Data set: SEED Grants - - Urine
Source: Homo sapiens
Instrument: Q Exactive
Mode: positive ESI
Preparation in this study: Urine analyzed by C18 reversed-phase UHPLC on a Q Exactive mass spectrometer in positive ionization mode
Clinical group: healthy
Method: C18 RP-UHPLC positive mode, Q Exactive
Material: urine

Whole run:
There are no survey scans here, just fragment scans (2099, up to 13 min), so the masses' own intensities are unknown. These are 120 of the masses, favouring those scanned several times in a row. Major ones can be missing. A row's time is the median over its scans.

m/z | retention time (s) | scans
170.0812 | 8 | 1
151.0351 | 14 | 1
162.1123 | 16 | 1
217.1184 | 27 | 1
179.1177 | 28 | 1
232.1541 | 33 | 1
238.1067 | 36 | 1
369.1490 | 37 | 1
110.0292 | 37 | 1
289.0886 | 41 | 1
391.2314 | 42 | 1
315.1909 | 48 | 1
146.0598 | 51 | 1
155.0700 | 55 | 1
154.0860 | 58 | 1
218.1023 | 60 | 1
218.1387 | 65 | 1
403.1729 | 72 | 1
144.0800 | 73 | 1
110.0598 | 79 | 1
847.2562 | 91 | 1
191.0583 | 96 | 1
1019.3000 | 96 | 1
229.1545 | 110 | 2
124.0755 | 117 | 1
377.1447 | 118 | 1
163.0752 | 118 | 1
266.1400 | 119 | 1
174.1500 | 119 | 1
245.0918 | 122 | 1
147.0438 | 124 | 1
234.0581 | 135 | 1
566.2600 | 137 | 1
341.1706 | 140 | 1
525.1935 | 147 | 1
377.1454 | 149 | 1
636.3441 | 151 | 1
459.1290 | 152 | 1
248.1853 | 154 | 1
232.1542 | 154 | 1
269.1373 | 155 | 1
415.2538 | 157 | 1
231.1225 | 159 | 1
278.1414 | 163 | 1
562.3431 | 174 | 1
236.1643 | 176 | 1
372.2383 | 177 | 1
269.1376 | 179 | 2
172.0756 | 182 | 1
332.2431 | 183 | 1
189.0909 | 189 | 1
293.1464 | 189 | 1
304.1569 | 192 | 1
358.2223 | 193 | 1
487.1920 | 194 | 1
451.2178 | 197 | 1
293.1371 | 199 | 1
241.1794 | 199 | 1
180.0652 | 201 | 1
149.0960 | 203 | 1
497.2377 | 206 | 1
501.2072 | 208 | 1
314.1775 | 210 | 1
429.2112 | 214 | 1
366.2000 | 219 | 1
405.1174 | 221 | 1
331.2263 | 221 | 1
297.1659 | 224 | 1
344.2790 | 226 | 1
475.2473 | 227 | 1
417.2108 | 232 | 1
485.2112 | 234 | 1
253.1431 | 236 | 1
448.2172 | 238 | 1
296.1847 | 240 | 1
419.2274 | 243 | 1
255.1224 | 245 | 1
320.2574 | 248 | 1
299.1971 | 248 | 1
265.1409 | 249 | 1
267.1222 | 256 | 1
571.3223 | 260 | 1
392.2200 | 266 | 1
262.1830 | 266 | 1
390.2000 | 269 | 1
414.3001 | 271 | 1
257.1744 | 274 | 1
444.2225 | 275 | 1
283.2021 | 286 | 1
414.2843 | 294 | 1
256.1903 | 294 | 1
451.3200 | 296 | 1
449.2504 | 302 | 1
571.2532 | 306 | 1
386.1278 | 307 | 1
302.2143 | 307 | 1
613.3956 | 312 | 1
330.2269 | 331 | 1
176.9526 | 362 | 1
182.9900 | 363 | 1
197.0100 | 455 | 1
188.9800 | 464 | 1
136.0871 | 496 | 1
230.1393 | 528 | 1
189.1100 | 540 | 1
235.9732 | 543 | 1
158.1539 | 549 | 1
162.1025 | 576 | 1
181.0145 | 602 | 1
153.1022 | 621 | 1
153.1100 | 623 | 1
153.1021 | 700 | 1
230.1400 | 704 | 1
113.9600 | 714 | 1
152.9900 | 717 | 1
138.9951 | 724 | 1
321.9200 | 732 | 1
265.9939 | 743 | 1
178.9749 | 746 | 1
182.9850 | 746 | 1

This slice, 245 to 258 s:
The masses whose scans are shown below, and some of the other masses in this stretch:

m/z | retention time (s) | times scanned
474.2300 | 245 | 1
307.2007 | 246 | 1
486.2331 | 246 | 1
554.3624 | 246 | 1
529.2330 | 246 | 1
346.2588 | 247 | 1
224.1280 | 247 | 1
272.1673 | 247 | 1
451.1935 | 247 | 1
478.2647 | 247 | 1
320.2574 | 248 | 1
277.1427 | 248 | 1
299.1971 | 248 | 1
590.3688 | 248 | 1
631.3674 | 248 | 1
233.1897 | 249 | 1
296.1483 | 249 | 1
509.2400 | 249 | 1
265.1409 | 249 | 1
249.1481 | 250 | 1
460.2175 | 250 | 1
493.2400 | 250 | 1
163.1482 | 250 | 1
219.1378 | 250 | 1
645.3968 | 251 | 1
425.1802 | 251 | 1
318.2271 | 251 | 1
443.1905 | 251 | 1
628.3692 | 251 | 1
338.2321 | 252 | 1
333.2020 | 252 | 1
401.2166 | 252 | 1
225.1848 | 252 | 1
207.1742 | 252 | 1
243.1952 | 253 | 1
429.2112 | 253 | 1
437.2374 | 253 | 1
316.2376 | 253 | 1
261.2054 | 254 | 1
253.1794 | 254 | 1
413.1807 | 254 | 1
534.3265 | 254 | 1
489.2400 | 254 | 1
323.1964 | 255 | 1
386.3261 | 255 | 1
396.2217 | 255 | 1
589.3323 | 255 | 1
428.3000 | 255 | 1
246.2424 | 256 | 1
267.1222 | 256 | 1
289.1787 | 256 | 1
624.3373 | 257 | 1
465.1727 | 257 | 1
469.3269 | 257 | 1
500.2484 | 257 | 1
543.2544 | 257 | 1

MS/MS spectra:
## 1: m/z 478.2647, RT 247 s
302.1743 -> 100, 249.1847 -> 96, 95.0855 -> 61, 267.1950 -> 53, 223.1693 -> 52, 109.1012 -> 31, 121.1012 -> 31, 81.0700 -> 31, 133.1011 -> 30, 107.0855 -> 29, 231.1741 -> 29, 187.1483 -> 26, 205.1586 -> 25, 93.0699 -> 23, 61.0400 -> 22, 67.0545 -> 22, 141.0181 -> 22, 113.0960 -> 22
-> Small ions: 133.1011 C10H13+, 121.1012 C9H13+, 113.0960 C7H13O+, 109.1012 C8H13+, 107.0855 C8H11+, 95.0855 C7H11+, 93.0699 C7H9+, 81.0700 C6H9+, 67.0545 C5H7+.

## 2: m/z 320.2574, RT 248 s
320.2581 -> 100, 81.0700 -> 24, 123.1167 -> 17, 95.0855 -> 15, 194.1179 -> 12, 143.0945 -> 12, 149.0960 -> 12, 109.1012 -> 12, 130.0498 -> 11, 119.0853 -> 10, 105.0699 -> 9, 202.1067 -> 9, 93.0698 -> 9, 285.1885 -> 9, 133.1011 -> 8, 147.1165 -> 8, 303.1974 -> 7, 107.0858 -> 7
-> Composition C20H34NO2+; not identified further.
Assigned peaks:
  81.0700 = C6H9+
  93.0698 = C7H9+
  95.0855 = C7H11+
  105.0699 = C8H9+
  107.0858 = C8H11+
  109.1012 = C8H13+
  119.0853 = C9H11+
  123.1167 = C9H15+
  133.1011 = C10H13+
  147.1165 = C11H15+
  149.0960 = C10H13O+
  194.1179 = C11H16NO2+
  320.2581 = C20H34NO2+ (precursor)

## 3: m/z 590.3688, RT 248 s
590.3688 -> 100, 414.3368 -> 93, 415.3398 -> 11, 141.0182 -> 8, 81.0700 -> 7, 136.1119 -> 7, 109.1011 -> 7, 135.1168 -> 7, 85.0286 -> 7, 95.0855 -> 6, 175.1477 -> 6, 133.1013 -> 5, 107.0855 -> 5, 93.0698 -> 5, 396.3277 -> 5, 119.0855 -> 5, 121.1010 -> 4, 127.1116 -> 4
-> Likely formula C33H51NO8 ([M+H]+, ion C33H52NO8+). Likely class: Steroids and steroid derivatives.
Assigned peaks:
  81.0700 = C6H9+
  85.0286 = C4H5O2+
  93.0698 = C7H9+
  95.0855 = C7H11+
  107.0855 = C8H11+
  109.1011 = C8H13+
  119.0855 = C9H11+
  121.1010 = C9H13+
  127.1116 = C8H15O+
  133.1013 = C10H13+
  135.1168 = C10H15+
  136.1119 = C9H14N+
  141.0182 = C6H5O4+
  175.1477 = C13H19+
  396.3277 = C27H42NO+
  414.3368 = C27H44NO2+
  590.3688 = C33H52NO8+ (precursor)

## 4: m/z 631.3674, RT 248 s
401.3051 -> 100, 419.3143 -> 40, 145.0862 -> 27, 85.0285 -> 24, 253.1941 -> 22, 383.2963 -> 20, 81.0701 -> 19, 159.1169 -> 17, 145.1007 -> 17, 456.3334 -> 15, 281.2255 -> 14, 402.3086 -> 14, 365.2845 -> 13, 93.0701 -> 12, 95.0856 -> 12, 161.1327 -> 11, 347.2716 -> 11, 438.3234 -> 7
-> Likely formula C32H54O12 ([M+H]+, ion C32H55O12+). Likely class: Steroids and steroid derivatives.
Assigned peaks:
  81.0701 = C6H9+
  85.0285 = C4H5O2+
  93.0701 = C7H9+
  95.0856 = C7H11+
  145.0862 = C7H13O3+
  145.1007 = C11H13+
  159.1169 = C12H15+
  161.1327 = C12H17+
  253.1941 = C19H25+
  281.2255 = C21H29+
  401.3051 = C26H41O3+
  419.3143 = C26H43O4+

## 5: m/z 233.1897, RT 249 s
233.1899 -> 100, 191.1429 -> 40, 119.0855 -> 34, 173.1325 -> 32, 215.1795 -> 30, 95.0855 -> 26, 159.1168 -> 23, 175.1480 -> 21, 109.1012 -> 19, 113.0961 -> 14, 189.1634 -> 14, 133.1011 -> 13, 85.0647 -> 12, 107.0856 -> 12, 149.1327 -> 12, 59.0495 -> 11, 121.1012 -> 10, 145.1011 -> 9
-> Composition C16H25O+; not identified further.
Assigned peaks:
  59.0495 = C3H7O+
  85.0647 = C5H9O+
  95.0855 = C7H11+
  107.0856 = C8H11+
  109.1012 = C8H13+
  113.0961 = C7H13O+
  119.0855 = C9H11+
  121.1012 = C9H13+
  133.1011 = C10H13+
  145.1011 = C11H13+ loss of C5H12O
  149.1327 = C11H17+ loss of C5H8O
  159.1168 = C12H15+ loss of C4H10O
  173.1325 = C13H17+ loss of C3H8O
  175.1480 = C13H19+ loss of C3H6O
  189.1634 = C14H21+ loss of C2H4O
  191.1429 = C13H19O+ loss of C3H6
  215.1795 = C16H23+ loss of H2O
  233.1899 = C16H25O+ (precursor)

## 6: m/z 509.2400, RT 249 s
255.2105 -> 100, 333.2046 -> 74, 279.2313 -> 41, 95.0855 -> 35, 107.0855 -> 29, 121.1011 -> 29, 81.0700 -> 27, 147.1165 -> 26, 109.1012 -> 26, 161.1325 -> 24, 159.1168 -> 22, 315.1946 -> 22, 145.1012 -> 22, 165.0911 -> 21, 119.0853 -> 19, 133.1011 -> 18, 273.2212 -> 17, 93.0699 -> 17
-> Small ions: 161.1325 C12H17+, 159.1168 C12H15+, 147.1165 C11H15+, 145.1012 C11H13+, 133.1011 C10H13+, 121.1011 C9H13+, 119.0853 C9H11+, 109.1012 C8H13+, 107.0855 C8H11+, 95.0855 C7H11+, 93.0699 C7H9+, 81.0700 C6H9+. Candidate ion formulas, none certain: C23H41O10S+ 0.09.

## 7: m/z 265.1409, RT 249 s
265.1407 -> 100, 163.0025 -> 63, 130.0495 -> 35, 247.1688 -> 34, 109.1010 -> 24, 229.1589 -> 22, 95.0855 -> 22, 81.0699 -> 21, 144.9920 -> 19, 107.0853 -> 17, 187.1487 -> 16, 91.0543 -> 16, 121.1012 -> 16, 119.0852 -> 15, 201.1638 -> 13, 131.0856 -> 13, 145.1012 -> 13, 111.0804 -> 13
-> Best ion formula, uncertain: C13H22NaO4+. Another ion of the same compound would help confirm this.
Assigned peaks:
  81.0699 = C6H9+
  91.0543 = C7H7+
  95.0855 = C7H11+
  107.0853 = C8H11+
  109.1010 = C8H13+
  111.0804 = C7H11O+
  119.0852 = C9H11+
  121.1012 = C9H13+
  131.0856 = C10H11+
  145.1012 = C11H13+
  265.1407 = C13H22NaO4+ (precursor)

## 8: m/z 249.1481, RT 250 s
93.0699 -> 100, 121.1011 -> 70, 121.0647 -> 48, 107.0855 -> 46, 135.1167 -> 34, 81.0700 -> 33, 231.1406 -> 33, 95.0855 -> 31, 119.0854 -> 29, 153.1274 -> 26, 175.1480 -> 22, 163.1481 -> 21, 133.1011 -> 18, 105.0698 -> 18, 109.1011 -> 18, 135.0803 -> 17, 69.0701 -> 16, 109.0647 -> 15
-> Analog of 7alpha-Hydroxydehydrocostus lactone (C=C1CCC2(O)C(=C)C(=O)OC2C2C(=C)CCC12); mass difference +2.0157, +H2. Formula C15H20O3, [M+H]+. Treat the relationship as a lead only.
Assigned peaks:
  69.0701 = C5H9+
  81.0700 = C6H9+
  93.0699 = C7H9+
  95.0855 = C7H11+
  105.0698 = C8H9+
  107.0855 = C8H11+
  109.0647 = C7H9O+
  109.1011 = C8H13+
  119.0854 = C9H11+
  121.0647 = C8H9O+
  121.1011 = C9H13+
  133.1011 = C10H13+
  135.0803 = C9H11O+
  135.1167 = C10H15+
  175.1480 = C13H19+ loss of C2H2O3

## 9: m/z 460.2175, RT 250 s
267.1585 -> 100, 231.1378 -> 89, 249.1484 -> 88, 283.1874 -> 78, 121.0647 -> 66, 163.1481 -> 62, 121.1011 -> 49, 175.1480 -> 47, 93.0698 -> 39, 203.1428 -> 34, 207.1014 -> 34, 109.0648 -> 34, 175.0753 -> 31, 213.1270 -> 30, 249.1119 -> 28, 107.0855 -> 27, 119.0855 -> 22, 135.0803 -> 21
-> Likely formula C21H30O10 ([M+NH4]+, ion C21H34NO10+).
Assigned peaks:
  93.0698 = C7H9+
  107.0855 = C8H11+
  109.0648 = C7H9O+
  119.0855 = C9H11+
  121.0647 = C8H9O+
  121.1011 = C9H13+
  135.0803 = C9H11O+
  163.1481 = C12H19+
  175.0753 = C11H11O2+
  175.1480 = C13H19+
  203.1428 = C14H19O+
  207.1014 = C12H15O3+
  213.1270 = C15H17O+
  231.1378 = C15H19O2+
  249.1119 = C14H17O4+
  249.1484 = C15H21O3+
  267.1585 = C15H23O4+

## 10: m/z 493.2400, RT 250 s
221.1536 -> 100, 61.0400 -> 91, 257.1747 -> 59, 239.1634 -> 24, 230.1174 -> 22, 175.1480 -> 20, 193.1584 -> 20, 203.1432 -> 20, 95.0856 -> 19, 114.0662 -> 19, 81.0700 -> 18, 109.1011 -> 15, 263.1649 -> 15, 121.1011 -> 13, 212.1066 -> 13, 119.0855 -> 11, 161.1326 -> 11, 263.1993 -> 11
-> Likely formula C26H36O9 ([M+H]+, ion C26H37O9+). A better scan would help confirm this.
Assigned peaks:
  81.0700 = C6H9+
  95.0856 = C7H11+
  109.1011 = C8H13+
  119.0855 = C9H11+
  121.1011 = C9H13+
  161.1326 = C12H17+
  175.1480 = C13H19+
  193.1584 = C13H21O+
  203.1432 = C14H19O+
  221.1536 = C14H21O2+
  239.1634 = C14H23O3+
  257.1747 = C14H25O4+
  263.1649 = C16H23O3+
  263.1993 = C17H27O2+

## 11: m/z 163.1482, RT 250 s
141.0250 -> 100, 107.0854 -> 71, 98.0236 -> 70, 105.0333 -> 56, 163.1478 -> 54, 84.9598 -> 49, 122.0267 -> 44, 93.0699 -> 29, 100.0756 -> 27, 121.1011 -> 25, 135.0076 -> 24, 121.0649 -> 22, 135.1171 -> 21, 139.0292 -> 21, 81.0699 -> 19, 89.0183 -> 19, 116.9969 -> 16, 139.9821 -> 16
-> Neutral losses: C2H4 to 135.1171, C3H6 to 121.1011, C4H8 to 107.0854. Small ions: 135.1171 C10H15+, 121.1011 C9H13+, 107.0854 C8H11+, 93.0699 C7H9+, 81.0699 C6H9+.

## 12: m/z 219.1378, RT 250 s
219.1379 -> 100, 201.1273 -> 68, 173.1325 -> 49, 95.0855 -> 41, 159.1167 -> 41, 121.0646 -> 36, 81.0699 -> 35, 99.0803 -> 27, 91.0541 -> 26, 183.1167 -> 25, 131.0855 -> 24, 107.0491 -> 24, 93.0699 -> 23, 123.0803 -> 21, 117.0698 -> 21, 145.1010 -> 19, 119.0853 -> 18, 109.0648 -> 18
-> Composition C14H19O2+; not identified further. Possibly formed in the source.
Assigned peaks:
  81.0699 = C6H9+
  91.0541 = C7H7+
  93.0699 = C7H9+
  95.0855 = C7H11+
  99.0803 = C6H11O+
  107.0491 = C7H7O+
  109.0648 = C7H9O+
  117.0698 = C9H9+
  119.0853 = C9H11+
  121.0646 = C8H9O+ loss of C6H10O
  123.0803 = C8H11O+ loss of C6H8O
  131.0855 = C10H11+ loss of C4H8O2
  145.1010 = C11H13+ loss of C3H6O2
  159.1167 = C12H15+ loss of C2H4O2
  173.1325 = C13H17+ loss of CH2O2
  183.1167 = C14H15+ loss of 2 H2O
  201.1273 = C14H17O+ loss of H2O
  219.1379 = C14H19O2+ (precursor)

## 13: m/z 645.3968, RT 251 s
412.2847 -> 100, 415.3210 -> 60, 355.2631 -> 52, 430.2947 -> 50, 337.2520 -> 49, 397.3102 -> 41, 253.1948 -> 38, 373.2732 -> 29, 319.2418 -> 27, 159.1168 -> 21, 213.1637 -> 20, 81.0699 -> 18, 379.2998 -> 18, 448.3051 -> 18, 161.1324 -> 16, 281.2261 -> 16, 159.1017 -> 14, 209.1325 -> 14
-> Likely formula C32H53NO11 ([M+NH4]+, ion C32H57N2O11+).
Assigned peaks:
  81.0699 = C6H9+
  159.1017 = C8H15O3+
  159.1168 = C12H15+
  161.1324 = C12H17+
  209.1325 = C16H17+
  213.1637 = C16H21+
  253.1948 = C19H25+
  281.2261 = C21H29+
  319.2418 = C24H31+
  337.2520 = C24H33O+
  373.2732 = C24H37O3+
  415.3210 = C27H43O3+
  448.3051 = C26H42NO5+
Structure candidates for C32H53NO11 [M+NH4]+, most likely first:
  CC(CCC(=O)NCC(=O)O)C1CCC2C3C(O)CC4CC(OC5OC(CO)C(O)C(O)C5O)CCC4(C)C3CC(O)C12C (in silico) 0.07
  CC(CCC(=O)NCC(=O)O)C1CCC2C3C(O)CC4CC(O)CCC4(C)C3CC(OC3OC(CO)C(O)C(O)C3O)C12C (in silico) 0.04
  none of these 0.89

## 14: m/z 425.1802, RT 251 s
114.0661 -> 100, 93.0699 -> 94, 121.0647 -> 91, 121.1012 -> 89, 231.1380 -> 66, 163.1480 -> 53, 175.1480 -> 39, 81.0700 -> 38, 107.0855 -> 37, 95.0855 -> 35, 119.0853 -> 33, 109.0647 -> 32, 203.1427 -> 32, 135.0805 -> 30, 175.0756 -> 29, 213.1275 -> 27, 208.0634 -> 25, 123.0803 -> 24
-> Best ion formula, uncertain: C21H29O9+.
Assigned peaks:
  81.0700 = C6H9+
  93.0699 = C7H9+
  95.0855 = C7H11+
  107.0855 = C8H11+
  109.0647 = C7H9O+
  119.0853 = C9H11+
  121.0647 = C8H9O+
  121.1012 = C9H13+
  123.0803 = C8H11O+
  135.0805 = C9H11O+
  163.1480 = C12H19+
  175.0756 = C11H11O2+
  175.1480 = C13H19+
  203.1427 = C14H19O+
  213.1275 = C15H17O+
  231.1380 = C15H19O2+

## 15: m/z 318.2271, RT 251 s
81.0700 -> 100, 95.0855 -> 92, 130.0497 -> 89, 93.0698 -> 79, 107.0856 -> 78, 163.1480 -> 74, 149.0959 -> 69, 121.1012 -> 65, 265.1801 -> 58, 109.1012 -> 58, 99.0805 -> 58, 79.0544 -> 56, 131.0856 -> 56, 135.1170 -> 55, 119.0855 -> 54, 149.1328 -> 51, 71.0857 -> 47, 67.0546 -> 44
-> Best ion formula, uncertain: C16H32NO5+.
Assigned peaks:
  67.0546 = C5H7+
  71.0857 = C5H11+
  79.0544 = C6H7+
  81.0700 = C6H9+
  93.0698 = C7H9+
  95.0855 = C7H11+
  99.0805 = C6H11O+
  107.0856 = C8H11+
  109.1012 = C8H13+
  119.0855 = C9H11+
  121.1012 = C9H13+
  131.0856 = C10H11+
  135.1170 = C10H15+
  149.0959 = C10H13O+
  149.1328 = C11H17+
  163.1480 = C12H19+
  265.1801 = C16H25O3+ loss of 2 H2O + NH3

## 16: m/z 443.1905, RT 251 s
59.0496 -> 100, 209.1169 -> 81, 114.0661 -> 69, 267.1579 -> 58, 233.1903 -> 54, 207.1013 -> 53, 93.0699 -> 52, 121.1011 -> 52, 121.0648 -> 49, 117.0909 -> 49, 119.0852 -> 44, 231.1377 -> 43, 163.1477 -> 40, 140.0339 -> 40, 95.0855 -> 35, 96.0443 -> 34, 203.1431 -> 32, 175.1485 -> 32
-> Appears at about the same time as scan 9, and the two masses fit one molecule, C21H30O10, as [M+NH4]+ there and [M+H]+ here. That would make the ion C21H31O10+.
Assigned peaks:
  59.0496 = C3H7O+
  93.0699 = C7H9+
  95.0855 = C7H11+
  117.0909 = C6H13O2+
  119.0852 = C9H11+
  121.0648 = C8H9O+
  121.1011 = C9H13+
  163.1477 = C12H19+
  175.1485 = C13H19+
  203.1431 = C14H19O+
  207.1013 = C12H15O3+
  209.1169 = C12H17O3+
  231.1377 = C15H19O2+
  233.1903 = C16H25O+
  267.1579 = C15H23O4+

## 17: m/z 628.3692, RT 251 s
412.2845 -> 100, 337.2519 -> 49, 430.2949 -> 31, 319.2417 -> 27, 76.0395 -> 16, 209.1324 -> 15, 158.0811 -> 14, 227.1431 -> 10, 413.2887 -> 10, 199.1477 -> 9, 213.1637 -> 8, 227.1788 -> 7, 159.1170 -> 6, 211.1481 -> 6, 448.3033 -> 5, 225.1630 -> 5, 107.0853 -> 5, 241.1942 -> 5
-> Appears at about the same time as scan 13, and together they fit one molecule, C32H53NO11, as [M+NH4]+ there and [M+H]+ here. The ion is then C32H54NO11+.
Assigned peaks:
  76.0395 = C2H6NO2+
  107.0853 = C8H11+
  158.0811 = C7H12NO3+
  159.1170 = C12H15+
  199.1477 = C15H19+
  209.1324 = C16H17+
  211.1481 = C16H19+
  213.1637 = C16H21+
  225.1630 = C17H21+
  227.1431 = C16H19O+
  227.1788 = C17H23+
  241.1942 = C18H25+
  319.2417 = C24H31+
  337.2519 = C24H33O+
  430.2949 = C26H40NO4+
Structure candidates for C32H53NO11 [M+H]+, most likely first:
  CC(CCC(=O)NCC(=O)O)C1CCC2C3C(O)CC4CC(OC5OC(CO)C(O)C(O)C5O)CCC4(C)C3CC(O)C12C (in silico) 0.08
  CC(CCC(=O)NCC(=O)O)C1CCC2C3C(O)CC4CC(O)CCC4(C)C3CC(OC3OC(CO)C(O)C(O)C3O)C12C (in silico) 0.03
  none of these 0.89

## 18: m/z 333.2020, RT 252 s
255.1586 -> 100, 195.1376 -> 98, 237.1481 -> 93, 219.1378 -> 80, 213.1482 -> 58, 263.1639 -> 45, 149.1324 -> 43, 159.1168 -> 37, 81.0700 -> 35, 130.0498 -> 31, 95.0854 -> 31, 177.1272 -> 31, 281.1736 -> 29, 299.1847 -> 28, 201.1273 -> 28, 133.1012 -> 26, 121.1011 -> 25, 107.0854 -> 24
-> Candidate ion formulas, none certain: C15H29N2O6+ 0.81. The first would be C15H28N2O6 as [M+H]+. Under C15H29N2O6+: assigned ions: 255.1586 C14H23O4+, 237.1481 C14H21O3+, 219.1378 C14H19O2+, 213.1482 C12H21O3+, 201.1273 C14H17O+, 195.1376 C12H19O2+, 177.1272 C12H17O+, 159.1168 C12H15+, 149.1324 C11H17+, 133.1012 C10H13+, 130.0498 C5H8NO3+, 121.1011 C9H13+, 107.0854 C8H11+, 95.0854 C7H11+, 81.0700 C6H9+.

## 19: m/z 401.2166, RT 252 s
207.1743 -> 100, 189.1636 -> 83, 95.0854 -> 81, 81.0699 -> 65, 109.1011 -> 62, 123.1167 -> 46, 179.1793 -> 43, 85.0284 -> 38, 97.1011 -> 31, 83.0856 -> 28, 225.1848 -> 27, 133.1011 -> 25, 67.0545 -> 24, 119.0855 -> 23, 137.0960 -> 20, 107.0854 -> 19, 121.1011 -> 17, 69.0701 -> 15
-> Composition C20H33O8+; not identified further.
Assigned peaks:
  67.0545 = C5H7+
  69.0701 = C5H9+
  81.0699 = C6H9+
  83.0856 = C6H11+
  85.0284 = C4H5O2+
  95.0854 = C7H11+
  97.1011 = C7H13+
  107.0854 = C8H11+
  109.1011 = C8H13+
  119.0855 = C9H11+
  121.1011 = C9H13+
  123.1167 = C9H15+
  133.1011 = C10H13+
  137.0960 = C9H13O+
  179.1793 = C13H23+
  189.1636 = C14H21+
  207.1743 = C14H23O+
  225.1848 = C14H25O2+

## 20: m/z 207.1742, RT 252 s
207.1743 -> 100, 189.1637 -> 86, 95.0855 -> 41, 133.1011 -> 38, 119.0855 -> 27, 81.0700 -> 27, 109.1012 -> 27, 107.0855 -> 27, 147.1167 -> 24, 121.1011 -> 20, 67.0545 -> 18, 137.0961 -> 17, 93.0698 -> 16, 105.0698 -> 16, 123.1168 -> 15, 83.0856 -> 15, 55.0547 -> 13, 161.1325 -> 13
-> Composition C14H23O+; not identified further.
Assigned peaks:
  55.0547 = C4H7+
  67.0545 = C5H7+
  81.0700 = C6H9+
  83.0856 = C6H11+
  93.0698 = C7H9+
  95.0855 = C7H11+
  105.0698 = C8H9+
  107.0855 = C8H11+
  109.1012 = C8H13+ loss of C6H10O
  119.0855 = C9H11+ loss of C5H12O
  121.1011 = C9H13+ loss of C5H10O
  123.1168 = C9H15+ loss of C5H8O
  133.1011 = C10H13+ loss of C4H10O
  137.0961 = C9H13O+ loss of C5H10
  147.1167 = C11H15+ loss of C3H8O
  161.1325 = C12H17+ loss of C2H6O
  189.1637 = C14H21+ loss of H2O
  207.1743 = C14H23O+ (precursor)

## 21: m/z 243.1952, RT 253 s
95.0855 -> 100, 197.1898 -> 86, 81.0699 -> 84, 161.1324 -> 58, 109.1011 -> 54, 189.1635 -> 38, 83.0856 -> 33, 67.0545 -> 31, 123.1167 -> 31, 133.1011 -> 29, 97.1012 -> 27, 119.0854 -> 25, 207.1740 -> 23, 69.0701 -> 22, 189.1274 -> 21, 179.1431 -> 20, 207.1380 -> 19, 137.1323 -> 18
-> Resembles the [M+H-H2O]+ spectrum of 8-hydroxy-8-(3-octyloxiran-2-yl)octanoic acid (CCCCCCCCC1OC1C(O)CCCCCCC(=O)O, m/z 297.2424); the precursor differs by -C4H6. Ion formula C14H27O3+. The link is tentative.
Assigned peaks:
  67.0545 = C5H7+
  69.0701 = C5H9+
  81.0699 = C6H9+
  83.0856 = C6H11+
  95.0855 = C7H11+
  97.1012 = C7H13+
  109.1011 = C8H13+
  119.0854 = C9H11+
  123.1167 = C9H15+
  137.1323 = C10H17+
  161.1324 = C12H17+
  179.1431 = C12H19O+
  189.1635 = C14H21+ loss of 3 H2O
  197.1898 = C13H25O+ loss of CH2O2
  207.1740 = C14H23O+ loss of 2 H2O

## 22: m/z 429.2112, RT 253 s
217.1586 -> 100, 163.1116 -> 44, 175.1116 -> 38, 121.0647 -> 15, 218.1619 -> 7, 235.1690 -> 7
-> Likely formula C21H32O9 ([M+H]+, ion C21H33O9+).
Assigned peaks:
  121.0647 = C8H9O+
  163.1116 = C11H15O+
  175.1116 = C12H15O+
  217.1586 = C15H21O+
  235.1690 = C15H23O2+

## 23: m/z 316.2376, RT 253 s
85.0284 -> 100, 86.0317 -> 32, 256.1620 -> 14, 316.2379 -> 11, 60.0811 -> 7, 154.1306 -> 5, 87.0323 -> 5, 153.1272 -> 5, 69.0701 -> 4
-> Small ions: 85.0284 C4H5O2+, 60.0811 C3H10N+.

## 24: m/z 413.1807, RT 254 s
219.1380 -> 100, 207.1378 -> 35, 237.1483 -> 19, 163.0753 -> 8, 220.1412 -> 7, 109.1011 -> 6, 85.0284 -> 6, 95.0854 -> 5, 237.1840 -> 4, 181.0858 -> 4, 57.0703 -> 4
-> Likely formula C20H28O9 ([M+H]+, ion C20H29O9+).
Assigned peaks:
  57.0703 = C4H9+
  85.0284 = C4H5O2+
  95.0854 = C7H11+
  109.1011 = C8H13+
  163.0753 = C10H11O2+
  181.0858 = C10H13O3+
  207.1378 = C13H19O2+
  219.1380 = C14H19O2+
  237.1483 = C14H21O3+
  237.1840 = C15H25O2+

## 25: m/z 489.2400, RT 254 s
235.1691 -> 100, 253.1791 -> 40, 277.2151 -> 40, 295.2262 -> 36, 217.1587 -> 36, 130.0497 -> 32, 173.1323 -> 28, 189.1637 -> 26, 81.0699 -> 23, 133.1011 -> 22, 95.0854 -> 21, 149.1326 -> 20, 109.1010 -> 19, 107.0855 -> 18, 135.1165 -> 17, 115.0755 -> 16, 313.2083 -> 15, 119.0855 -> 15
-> Neutral losses: C6H8O6 to 313.2083. Small ions: 173.1323 C13H17+, 149.1326 C11H17+, 135.1165 C10H15+, 133.1011 C10H13+, 130.0497 C5H8NO3+, 119.0855 C9H11+, 115.0755 C6H11O2+, 109.1010 C8H13+, 107.0855 C8H11+, 95.0854 C7H11+, 81.0699 C6H9+. Candidate ion formulas, none certain: C17H37N4O12+ 0.18.

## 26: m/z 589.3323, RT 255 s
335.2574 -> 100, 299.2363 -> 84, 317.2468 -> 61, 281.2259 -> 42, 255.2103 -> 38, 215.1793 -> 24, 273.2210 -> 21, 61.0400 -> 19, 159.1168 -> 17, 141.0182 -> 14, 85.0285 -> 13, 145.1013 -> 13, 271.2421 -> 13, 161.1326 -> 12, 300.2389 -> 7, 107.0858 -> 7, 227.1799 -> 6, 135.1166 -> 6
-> Small ions: 161.1326 C12H17+, 159.1168 C12H15+, 145.1013 C11H13+, 135.1166 C10H15+, 107.0858 C8H11+, 85.0285 C4H5O2+. Candidate ion formulas, none certain: C28H49N2O11+ 0.28.

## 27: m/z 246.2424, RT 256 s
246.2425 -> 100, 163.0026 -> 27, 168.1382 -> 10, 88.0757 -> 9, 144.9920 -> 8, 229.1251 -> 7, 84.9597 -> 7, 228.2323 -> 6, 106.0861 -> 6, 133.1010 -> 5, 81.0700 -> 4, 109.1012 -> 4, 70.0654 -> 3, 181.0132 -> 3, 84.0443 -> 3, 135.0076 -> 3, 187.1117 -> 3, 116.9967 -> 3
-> Composition C14H32NO2+; not identified further.

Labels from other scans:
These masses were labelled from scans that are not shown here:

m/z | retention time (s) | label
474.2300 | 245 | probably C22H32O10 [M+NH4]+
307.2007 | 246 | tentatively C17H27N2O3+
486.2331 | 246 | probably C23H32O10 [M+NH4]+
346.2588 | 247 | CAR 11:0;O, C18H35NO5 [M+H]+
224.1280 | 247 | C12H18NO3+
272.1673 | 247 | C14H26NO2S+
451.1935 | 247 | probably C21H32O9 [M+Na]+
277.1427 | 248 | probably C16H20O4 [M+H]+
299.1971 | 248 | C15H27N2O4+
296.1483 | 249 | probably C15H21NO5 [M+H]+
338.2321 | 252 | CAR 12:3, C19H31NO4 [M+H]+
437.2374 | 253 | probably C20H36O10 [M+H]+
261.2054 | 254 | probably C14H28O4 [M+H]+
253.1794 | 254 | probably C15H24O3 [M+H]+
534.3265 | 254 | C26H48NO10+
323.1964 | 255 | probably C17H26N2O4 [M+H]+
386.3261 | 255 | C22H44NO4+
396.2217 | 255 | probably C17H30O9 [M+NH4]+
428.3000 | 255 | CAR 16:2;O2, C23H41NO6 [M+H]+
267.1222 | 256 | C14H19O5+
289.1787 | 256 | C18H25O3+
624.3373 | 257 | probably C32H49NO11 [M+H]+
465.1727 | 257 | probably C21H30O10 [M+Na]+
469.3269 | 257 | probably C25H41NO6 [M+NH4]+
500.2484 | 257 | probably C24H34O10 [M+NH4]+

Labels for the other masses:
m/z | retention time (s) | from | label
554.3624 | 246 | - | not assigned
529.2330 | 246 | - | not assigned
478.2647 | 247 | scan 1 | not assigned
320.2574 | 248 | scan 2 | C20H34NO2+
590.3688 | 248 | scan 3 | probably C33H51NO8 [M+H]+
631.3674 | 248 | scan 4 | probably C32H54O12 [M+H]+
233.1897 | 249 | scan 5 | C16H25O+
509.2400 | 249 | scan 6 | not assigned
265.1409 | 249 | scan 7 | tentatively C13H22NaO4+
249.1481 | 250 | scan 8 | probably C15H20O3 [M+H]+
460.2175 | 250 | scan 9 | probably C21H30O10 [M+NH4]+
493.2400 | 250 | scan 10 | probably C26H36O9 [M+H]+
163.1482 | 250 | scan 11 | not assigned
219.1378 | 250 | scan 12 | C14H19O2+
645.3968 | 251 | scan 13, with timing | probably [M+NH4]+ of the molecule that gives 628.3692 (C32H53NO11)
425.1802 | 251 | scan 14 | tentatively C21H29O9+
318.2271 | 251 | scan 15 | tentatively C16H32NO5+
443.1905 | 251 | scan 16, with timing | probably [M+H]+ of the molecule that gives 460.2175 (C21H30O10)
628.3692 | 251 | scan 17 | probably C32H53NO11 [M+H]+
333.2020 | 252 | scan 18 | not assigned
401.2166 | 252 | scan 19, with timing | probably [M+H-2H2O]+ of the molecule that gives 437.2374 (C20H36O10)
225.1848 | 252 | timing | probably [M+H-2H2O]+ of the molecule that gives 261.2054 (C14H28O4)
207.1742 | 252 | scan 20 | C14H23O+
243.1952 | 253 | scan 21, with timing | probably [M+H-H2O]+ of the molecule that gives 261.2054 (C14H28O4)
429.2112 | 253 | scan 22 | probably C21H32O9 [M+H]+
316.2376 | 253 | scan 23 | not assigned
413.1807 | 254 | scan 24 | probably C20H28O9 [M+H]+
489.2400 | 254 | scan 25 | not assigned
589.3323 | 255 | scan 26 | not assigned
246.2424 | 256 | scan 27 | probably C14H32NO2+
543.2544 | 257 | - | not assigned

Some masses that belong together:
- At 250 s, 2 masses probably come from one molecule, C21H30O10: 460.2175 [M+NH4]+ and 443.1905 [M+H]+.
- At 251 s, 2 masses probably come from one molecule, C32H53NO11: 628.3692 [M+H]+ and 645.3968 [M+NH4]+.
- At 253 s, 2 masses probably come from one molecule, C20H36O10: 437.2374 [M+H]+ and 401.2166 [M+H-2H2O]+.
- At 254 s, 3 masses probably come from one molecule, C14H28O4: 261.2054 [M+H]+, 243.1952 [M+H-H2O]+ and 225.1848 [M+H-2H2O]+.